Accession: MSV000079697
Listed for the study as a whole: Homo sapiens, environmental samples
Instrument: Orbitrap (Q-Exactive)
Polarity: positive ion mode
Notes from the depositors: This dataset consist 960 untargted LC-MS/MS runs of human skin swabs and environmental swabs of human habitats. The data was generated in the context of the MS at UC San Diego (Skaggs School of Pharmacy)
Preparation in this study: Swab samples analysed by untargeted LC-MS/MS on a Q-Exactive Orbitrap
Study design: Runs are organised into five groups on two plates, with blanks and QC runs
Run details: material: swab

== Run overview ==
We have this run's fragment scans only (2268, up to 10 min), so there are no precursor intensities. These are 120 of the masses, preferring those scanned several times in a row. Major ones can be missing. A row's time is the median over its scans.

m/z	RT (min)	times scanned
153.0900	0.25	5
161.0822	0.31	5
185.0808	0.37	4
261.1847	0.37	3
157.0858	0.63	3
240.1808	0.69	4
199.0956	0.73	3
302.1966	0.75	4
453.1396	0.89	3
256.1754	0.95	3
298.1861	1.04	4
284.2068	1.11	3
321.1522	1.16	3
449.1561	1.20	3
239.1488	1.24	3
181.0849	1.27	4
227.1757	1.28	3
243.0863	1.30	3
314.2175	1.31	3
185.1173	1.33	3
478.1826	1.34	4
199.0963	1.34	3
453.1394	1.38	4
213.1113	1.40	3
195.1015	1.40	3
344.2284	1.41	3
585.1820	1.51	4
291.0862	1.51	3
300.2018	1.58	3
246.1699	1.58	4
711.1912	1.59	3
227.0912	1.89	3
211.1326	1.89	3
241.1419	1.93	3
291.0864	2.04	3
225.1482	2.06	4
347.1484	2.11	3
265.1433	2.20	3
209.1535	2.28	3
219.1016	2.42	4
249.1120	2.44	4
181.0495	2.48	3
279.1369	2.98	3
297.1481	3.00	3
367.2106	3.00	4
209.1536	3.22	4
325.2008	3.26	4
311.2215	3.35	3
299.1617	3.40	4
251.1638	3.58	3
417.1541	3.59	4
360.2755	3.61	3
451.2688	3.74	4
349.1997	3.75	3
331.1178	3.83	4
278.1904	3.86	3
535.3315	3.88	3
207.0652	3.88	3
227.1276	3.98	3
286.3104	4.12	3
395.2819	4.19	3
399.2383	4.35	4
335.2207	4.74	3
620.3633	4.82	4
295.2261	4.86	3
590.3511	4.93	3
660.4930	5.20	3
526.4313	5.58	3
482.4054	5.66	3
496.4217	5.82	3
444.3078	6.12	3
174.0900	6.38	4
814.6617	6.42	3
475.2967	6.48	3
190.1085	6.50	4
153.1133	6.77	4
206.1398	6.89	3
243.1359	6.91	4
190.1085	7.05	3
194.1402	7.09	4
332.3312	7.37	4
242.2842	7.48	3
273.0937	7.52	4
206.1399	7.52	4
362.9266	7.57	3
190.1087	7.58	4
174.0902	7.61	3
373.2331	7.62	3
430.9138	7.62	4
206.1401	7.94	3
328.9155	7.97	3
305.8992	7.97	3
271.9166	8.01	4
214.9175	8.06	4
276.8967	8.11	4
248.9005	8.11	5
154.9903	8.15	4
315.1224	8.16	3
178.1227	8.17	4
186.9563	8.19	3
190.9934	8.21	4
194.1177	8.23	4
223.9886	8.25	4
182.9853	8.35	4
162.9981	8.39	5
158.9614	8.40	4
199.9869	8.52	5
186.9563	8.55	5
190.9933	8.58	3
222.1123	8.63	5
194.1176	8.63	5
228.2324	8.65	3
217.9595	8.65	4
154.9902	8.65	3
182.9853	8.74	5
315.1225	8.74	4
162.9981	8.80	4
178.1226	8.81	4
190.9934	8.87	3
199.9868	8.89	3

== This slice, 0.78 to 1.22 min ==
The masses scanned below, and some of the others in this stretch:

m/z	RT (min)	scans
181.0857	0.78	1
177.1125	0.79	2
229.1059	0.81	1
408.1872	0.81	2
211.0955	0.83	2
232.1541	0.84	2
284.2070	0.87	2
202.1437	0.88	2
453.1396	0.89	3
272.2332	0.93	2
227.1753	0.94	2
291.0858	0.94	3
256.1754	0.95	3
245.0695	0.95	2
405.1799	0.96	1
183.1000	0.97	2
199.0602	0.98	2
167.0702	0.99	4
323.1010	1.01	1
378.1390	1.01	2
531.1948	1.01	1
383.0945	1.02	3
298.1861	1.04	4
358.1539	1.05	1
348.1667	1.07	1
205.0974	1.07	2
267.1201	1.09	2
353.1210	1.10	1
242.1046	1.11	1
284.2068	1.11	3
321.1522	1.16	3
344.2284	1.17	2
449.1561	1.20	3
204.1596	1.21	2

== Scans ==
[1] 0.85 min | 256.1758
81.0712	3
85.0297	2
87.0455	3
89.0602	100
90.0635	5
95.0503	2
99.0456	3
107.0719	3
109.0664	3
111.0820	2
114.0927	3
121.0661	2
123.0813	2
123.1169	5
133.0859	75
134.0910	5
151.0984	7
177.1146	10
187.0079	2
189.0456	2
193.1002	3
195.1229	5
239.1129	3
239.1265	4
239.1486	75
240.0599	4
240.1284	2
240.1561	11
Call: Tentative composition C10H26NO6+. This scan alone may not settle the call. Confidence 0.82.
Peak formulas, by exact mass: m/z 89.0602 C4H9O2+; m/z 123.1169 C9H15+; m/z 133.0859 C6H13O3+; m/z 195.1229 C8H19O5+; m/z 239.1486 C10H23O6+
Ranked candidates for C10H22O6 [M+NH4]+: pentaethylene glycol, OCCOCCOCCOCCOCCO 14%; none of these 86%

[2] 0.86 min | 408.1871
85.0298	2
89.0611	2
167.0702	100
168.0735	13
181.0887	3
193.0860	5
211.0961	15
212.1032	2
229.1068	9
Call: [M+NH4]+ of C17H26O10; a weak lead is COc1cc(CC(O)CO)cc(OC)c1OC1OC(CO)C(O)C(O)C1O or something close to it. Confidence 0.53.
Peak formulas, by exact mass: m/z 167.0702 C9H11O3+; m/z 193.0860 C11H13O3+; m/z 211.0961 C11H15O4+; m/z 229.1068 C11H17O5+

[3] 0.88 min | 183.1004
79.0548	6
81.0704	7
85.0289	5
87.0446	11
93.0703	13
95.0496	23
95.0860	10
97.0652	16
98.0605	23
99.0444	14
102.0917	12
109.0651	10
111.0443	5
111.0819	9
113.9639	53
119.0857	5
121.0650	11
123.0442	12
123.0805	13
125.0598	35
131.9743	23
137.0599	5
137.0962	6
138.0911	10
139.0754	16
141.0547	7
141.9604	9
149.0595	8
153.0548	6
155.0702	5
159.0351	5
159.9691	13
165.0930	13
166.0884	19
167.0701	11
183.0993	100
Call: Neutral losses: C2H4 to 155.0702, C3H6 to 141.0547, CH2O2 to 137.0962, C2H4O2 to 123.0805. Fragments with one fitting formula: 155.0702 C8H11O3+, 153.0548 C8H9O3+, 141.0547 C7H9O3+, 137.0962 C9H13O+, 125.0598 C7H9O2+, 123.0805 C8H11O+, 123.0442 C7H7O2+, 121.0650 C8H9O+, 119.0857 C9H11+, 111.0443 C6H7O2+, 109.0651 C7H9O+, 102.0917 C5H12NO+, 99.0444 C5H7O2+, 97.0652 C6H9O+, 95.0860 C7H11+, 95.0496 C6H7O+, 93.0703 C7H9+, 87.0446 C4H7O2+, 85.0289 C4H5O2+, 81.0704 C6H9+, 79.0548 C6H7+.

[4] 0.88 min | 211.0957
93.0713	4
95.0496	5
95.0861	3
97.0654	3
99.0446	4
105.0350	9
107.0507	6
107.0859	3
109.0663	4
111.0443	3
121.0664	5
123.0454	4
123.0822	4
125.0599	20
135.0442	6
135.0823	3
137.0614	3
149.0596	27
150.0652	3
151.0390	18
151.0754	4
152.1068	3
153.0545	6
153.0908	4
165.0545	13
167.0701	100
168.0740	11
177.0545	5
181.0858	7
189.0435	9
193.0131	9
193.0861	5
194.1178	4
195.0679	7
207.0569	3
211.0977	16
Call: Tentative composition C11H15O4+. This scan alone may not settle the call. Confidence 0.87.
Peak formulas, by exact mass: m/z 95.0496 C6H7O+; m/z 99.0446 C5H7O2+; m/z 125.0599 C7H9O2+; m/z 135.0442 C8H7O2+; m/z 149.0596 C9H9O2+; m/z 151.0390 C8H7O3+; m/z 153.0545 C8H9O3+; m/z 153.0908 C9H13O2+; m/z 165.0545 C9H9O3+; m/z 167.0701 C9H11O3+; m/z 177.0545 C10H9O3+; m/z 181.0858 C10H13O3+; m/z 193.0861 C11H13O3+; m/z 211.0977 C11H15O4+ precursor

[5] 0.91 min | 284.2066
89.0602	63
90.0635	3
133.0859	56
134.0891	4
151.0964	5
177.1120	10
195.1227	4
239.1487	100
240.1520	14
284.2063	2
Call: Tentatively 3,6,9,12,15-Pentaoxaheptadecan-1-ol, CCOCCOCCOCCOCCOCCO (C12H26O6, [M+NH4]+). Confidence 0.55. Likely class: Organooxygen compounds.
Peak formulas, by exact mass: m/z 89.0602 C4H9O2+; m/z 133.0859 C6H13O3+; m/z 151.0964 C6H15O4+; m/z 195.1227 C8H19O5+; m/z 239.1487 C10H23O6+; m/z 284.2063 C12H30NO6+ precursor
Ranked candidates for C12H26O6 [M+NH4]+: 3,6,9,12,15-Pentaoxaheptadecan-1-ol, CCOCCOCCOCCOCCOCCO 55%; none of these 45%

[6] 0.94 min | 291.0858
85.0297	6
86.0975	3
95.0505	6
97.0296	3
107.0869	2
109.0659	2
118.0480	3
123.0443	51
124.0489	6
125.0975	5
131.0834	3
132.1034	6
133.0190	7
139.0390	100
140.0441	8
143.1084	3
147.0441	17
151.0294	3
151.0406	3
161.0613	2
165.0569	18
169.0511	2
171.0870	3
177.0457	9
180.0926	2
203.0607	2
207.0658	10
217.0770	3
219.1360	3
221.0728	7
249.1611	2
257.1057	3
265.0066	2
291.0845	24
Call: Tentatively epicatechin, Oc1cc(O)c2c(c1)OC(c1ccc(O)c(O)c1)C(O)C2 (C15H14O6, [M+H]+). This scan alone may not settle the call. Confidence 0.57.
Peak formulas, by exact mass: m/z 123.0443 C7H7O2+; m/z 139.0390 C7H7O3+; m/z 147.0441 C9H7O2+; m/z 207.0658 C11H11O4+; m/z 291.0845 C15H15O6+ precursor
Ranked candidates for C15H14O6 [M+H]+: epicatechin, Oc1cc(O)c2c(c1)OC(c1ccc(O)c(O)c1)C(O)C2 57%; Oc1cc(O)c(CC2OC2c2ccc(O)c(O)c2)c(O)c1 3%; 2-(2,3-dihydroxyphenyl)-3,4-dihydro-2H-chromene-3,5,7-triol, Oc1cc(O)c2c(c1)OC(c1cccc(O)c1O)C(O)C2 3%; none of these 37%

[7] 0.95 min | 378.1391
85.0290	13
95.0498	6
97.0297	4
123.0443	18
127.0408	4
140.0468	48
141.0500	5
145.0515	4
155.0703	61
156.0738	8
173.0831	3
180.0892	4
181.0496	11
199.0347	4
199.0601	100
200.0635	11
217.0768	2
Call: Glucosyringic acid, COc1cc(C(=O)O)cc(OC)c1OC1OC(CO)C(O)C(O)C1O or a close isomer (C15H20O10, [M+NH4]+). Confidence 0.94. Likely class: Tannins.
Peak formulas, by exact mass: m/z 85.0290 C4H5O2+; m/z 95.0498 C6H7O+; m/z 123.0443 C7H7O2+; m/z 140.0468 C7H8O3+•; m/z 155.0703 C8H11O3+; m/z 181.0496 C9H9O4+; m/z 199.0601 C9H11O5+
Ranked candidates for C15H20O10 [M+NH4]+: Glucosyringic acid, COc1cc(C(=O)O)cc(OC)c1OC1OC(CO)C(O)C(O)C1O 40%; Benzoic acid + 1O, 2MeO, O-Hex, COc1cc(C(=O)OC2OC(CO)C(O)C(O)C2O)cc(OC)c1O 12%; none of these 48%

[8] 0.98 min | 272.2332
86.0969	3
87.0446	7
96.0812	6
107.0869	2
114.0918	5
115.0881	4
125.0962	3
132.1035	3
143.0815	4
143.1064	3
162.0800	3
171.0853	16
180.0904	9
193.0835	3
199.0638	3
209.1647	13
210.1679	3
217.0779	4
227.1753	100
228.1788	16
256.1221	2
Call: Tentative formulas, best first: C14H30N3O2+ 0.23. Neutral losses: C2H7N to 227.1753. Fragments with one fitting formula: 96.0812 C6H10N+, 87.0446 C4H7O2+.

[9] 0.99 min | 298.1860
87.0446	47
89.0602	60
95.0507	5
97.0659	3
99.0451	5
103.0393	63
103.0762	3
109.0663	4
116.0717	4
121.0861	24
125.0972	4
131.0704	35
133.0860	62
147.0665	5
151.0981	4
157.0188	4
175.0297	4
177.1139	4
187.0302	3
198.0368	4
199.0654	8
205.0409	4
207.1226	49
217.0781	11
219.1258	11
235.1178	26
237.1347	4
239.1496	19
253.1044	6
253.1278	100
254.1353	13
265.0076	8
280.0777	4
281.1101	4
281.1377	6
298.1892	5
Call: Tentative composition C12H28NO7+. Confidence 0.59.
Peak formulas, by exact mass: m/z 87.0446 C4H7O2+; m/z 89.0602 C4H9O2+; m/z 99.0451 C5H7O2+; m/z 103.0393 C4H7O3+; m/z 121.0861 C5H13O3+; m/z 125.0972 C8H13O+; m/z 131.0704 C6H11O3+; m/z 133.0860 C6H13O3+; m/z 207.1226 C9H19O5+; m/z 235.1178 C10H19O6+; m/z 239.1496 C10H23O6+; m/z 253.1278 C10H21O7+; m/z 298.1892 C12H28NO7+ precursor

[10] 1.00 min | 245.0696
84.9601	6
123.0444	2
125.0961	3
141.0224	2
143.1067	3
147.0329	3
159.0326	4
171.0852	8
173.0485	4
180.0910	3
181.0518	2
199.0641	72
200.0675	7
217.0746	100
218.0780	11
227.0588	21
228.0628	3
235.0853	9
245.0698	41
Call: Reads as metal adduct ion. Confidence 0.85.

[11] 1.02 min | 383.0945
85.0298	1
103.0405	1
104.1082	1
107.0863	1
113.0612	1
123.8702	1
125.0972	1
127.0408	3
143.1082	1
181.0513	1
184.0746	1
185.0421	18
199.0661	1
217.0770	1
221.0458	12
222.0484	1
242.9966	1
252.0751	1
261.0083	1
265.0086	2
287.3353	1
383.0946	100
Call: Comes out with scan 7, and together they fit one molecule, C15H20O10, as [M+NH4]+ there and [M+Na]+ here. Going by this scan only: Likely Benzoic acid + 1O, 2MeO, O-Hex, COc1cc(C(=O)OC2OC(CO)C(O)C(O)C2O)cc(OC)c1O or a close isomer (C15H20O10, [M+Na]+). Confidence 0.79. Likely class: Tannins.
Peak formulas, by exact mass: m/z 107.0863 C8H11+; m/z 125.0972 C8H13O+; m/z 185.0421 C6H10NaO5+; m/z 383.0946 C15H20NaO10+ precursor
Ranked candidates for C15H20O10 [M+Na]+: Benzoic acid + 1O, 2MeO, O-Hex, COc1cc(C(=O)OC2OC(CO)C(O)C(O)C2O)cc(OC)c1O 13%; Glucosyringic acid, COc1cc(C(=O)O)cc(OC)c1OC1OC(CO)C(O)C(O)C1O 4%; none of these 83%

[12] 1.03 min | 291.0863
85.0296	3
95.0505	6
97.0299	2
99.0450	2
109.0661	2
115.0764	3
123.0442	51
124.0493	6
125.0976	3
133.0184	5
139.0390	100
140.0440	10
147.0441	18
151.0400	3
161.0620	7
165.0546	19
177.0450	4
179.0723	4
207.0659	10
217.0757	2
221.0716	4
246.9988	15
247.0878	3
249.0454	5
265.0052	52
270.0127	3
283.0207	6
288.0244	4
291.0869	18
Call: [M+H]+ of C15H14O6, probably epicatechin, Oc1cc(O)c2c(c1)OC(c1ccc(O)c(O)c1)C(O)C2. Confidence 0.86. Likely class: Flavonoids.
Peak formulas, by exact mass: m/z 123.0442 C7H7O2+; m/z 139.0390 C7H7O3+; m/z 147.0441 C9H7O2+; m/z 165.0546 C9H9O3+; m/z 207.0659 C11H11O4+; m/z 291.0869 C15H15O6+ precursor
Ranked candidates for C15H14O6 [M+H]+: epicatechin, Oc1cc(O)c2c(c1)OC(c1ccc(O)c(O)c1)C(O)C2 86%; none of these 14%

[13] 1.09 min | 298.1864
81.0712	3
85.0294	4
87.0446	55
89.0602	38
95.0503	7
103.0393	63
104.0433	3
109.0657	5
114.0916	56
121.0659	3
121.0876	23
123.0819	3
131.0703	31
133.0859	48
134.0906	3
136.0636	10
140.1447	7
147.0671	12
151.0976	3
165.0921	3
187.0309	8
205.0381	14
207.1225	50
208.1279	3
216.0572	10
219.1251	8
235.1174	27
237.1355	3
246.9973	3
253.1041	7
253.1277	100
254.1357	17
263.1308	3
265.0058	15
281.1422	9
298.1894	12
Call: Ion formula C12H28NO7+; adduct and structure open. This scan alone may not settle the call. Confidence 0.92.
Peak formulas, by exact mass: m/z 87.0446 C4H7O2+; m/z 89.0602 C4H9O2+; m/z 103.0393 C4H7O3+; m/z 109.0657 C7H9O+; m/z 131.0703 C6H11O3+; m/z 133.0859 C6H13O3+; m/z 207.1225 C9H19O5+; m/z 235.1174 C10H19O6+; m/z 253.1277 C10H21O7+; m/z 298.1894 C12H28NO7+ precursor

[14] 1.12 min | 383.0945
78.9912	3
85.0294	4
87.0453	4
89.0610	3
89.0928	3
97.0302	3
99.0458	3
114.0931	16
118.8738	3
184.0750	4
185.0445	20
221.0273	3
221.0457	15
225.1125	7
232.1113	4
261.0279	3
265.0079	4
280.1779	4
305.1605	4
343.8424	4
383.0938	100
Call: Comes out with scan 7, and together they fit one molecule, C15H20O10, as [M+NH4]+ there and [M+Na]+ here. So this ion is probably C15H20NaO10+.

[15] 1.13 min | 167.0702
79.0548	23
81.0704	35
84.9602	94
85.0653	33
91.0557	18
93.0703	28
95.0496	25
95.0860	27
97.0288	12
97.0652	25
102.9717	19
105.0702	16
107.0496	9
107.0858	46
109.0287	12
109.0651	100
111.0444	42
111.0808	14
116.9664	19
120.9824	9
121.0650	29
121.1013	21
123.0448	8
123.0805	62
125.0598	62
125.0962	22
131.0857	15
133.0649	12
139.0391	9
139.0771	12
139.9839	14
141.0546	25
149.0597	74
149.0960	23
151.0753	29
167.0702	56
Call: Ion C9H11O3+, likely [M+H]+ of C9H10O3; structure open. Confidence 0.82.
Peak formulas, by exact mass: m/z 79.0548 C6H7+; m/z 81.0704 C6H9+; m/z 85.0653 C5H9O+; m/z 93.0703 C7H9+; m/z 95.0496 C6H7O+; m/z 95.0860 C7H11+; m/z 97.0288 C5H5O2+; m/z 97.0652 C6H9O+; m/z 105.0702 C8H9+; m/z 107.0496 C7H7O+; m/z 109.0287 C6H5O2+; m/z 109.0651 C7H9O+; m/z 111.0444 C6H7O2+; m/z 111.0808 C7H11O+; m/z 121.0650 C8H9O+; m/z 123.0448 C7H7O2+; m/z 123.0805 C8H11O+; m/z 125.0598 C7H9O2+; m/z 139.0391 C7H7O3+; m/z 141.0546 C7H9O3+; m/z 149.0597 C9H9O2+; m/z 167.0702 C9H11O3+ precursor
Ranked candidates for C9H10O3 [M+H]+: 3-phenyllactic acid, O=C(O)C(O)Cc1ccccc1 6%; 3-[5-(hydroxymethyl)furan-2-yl]-2-methylprop-2-enal, CC(C=O)=Cc1ccc(CO)o1 4%; none of these 90%

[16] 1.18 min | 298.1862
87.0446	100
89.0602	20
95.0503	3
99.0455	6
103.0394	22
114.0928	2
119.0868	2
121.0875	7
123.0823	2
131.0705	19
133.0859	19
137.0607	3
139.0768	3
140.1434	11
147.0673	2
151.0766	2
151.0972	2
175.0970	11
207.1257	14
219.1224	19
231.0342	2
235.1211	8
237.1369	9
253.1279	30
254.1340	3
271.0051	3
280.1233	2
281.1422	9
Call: Ion C12H28NO7+, likely [M+NH4]+ of C12H24O7; structure open. Confidence 0.78.
Peak formulas, by exact mass: m/z 87.0446 C4H7O2+; m/z 89.0602 C4H9O2+; m/z 103.0394 C4H7O3+; m/z 131.0705 C6H11O3+; m/z 133.0859 C6H13O3+; m/z 207.1257 C12H17NO2+•; m/z 219.1224 C10H19O5+; m/z 253.1279 C10H21O7+

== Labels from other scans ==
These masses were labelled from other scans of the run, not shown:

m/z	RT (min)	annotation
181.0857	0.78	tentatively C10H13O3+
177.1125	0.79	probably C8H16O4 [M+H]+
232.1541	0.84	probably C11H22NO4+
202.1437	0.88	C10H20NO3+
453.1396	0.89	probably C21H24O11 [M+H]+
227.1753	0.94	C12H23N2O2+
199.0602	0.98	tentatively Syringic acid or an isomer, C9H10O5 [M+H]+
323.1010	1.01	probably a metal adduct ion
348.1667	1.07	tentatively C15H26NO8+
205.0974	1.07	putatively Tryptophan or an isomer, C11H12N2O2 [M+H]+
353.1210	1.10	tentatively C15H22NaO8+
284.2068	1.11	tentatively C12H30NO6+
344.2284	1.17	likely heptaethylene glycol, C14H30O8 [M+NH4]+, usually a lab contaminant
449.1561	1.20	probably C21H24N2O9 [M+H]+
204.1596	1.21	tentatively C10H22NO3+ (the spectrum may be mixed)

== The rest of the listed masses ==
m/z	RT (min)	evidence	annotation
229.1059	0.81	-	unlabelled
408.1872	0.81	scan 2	tentatively COc1cc(CC(O)CO)cc(OC)c1OC1OC(CO)C(O)C(O)C1O or an isomer, C17H26O10 [M+NH4]+
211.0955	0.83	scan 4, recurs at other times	tentatively C11H15O4+ (perhaps background, or a peak's tail)
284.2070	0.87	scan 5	tentatively 3,6,9,12,15-Pentaoxaheptadecan-1-ol, C12H26O6 [M+NH4]+, usually a lab contaminant
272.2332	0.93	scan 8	unlabelled
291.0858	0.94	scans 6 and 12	likely epicatechin, C15H14O6 [M+H]+
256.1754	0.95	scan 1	tentatively C10H26NO6+
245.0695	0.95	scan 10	probably a metal adduct ion
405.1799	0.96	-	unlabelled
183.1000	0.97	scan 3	unlabelled
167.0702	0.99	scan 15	probably C9H10O3 [M+H]+
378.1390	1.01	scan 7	Glucosyringic acid or an isomer, C15H20O10 [M+NH4]+
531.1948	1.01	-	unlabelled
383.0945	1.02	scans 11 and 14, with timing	likely Benzoic acid + 1O, 2MeO, O-Hex or an isomer, C15H20O10 [M+Na]+, though it may just be [M+Na]+ of the molecule that gives 378.1390 (Glucosyringic acid or an isomer)
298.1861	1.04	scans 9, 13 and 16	probably C12H24O7 [M+NH4]+
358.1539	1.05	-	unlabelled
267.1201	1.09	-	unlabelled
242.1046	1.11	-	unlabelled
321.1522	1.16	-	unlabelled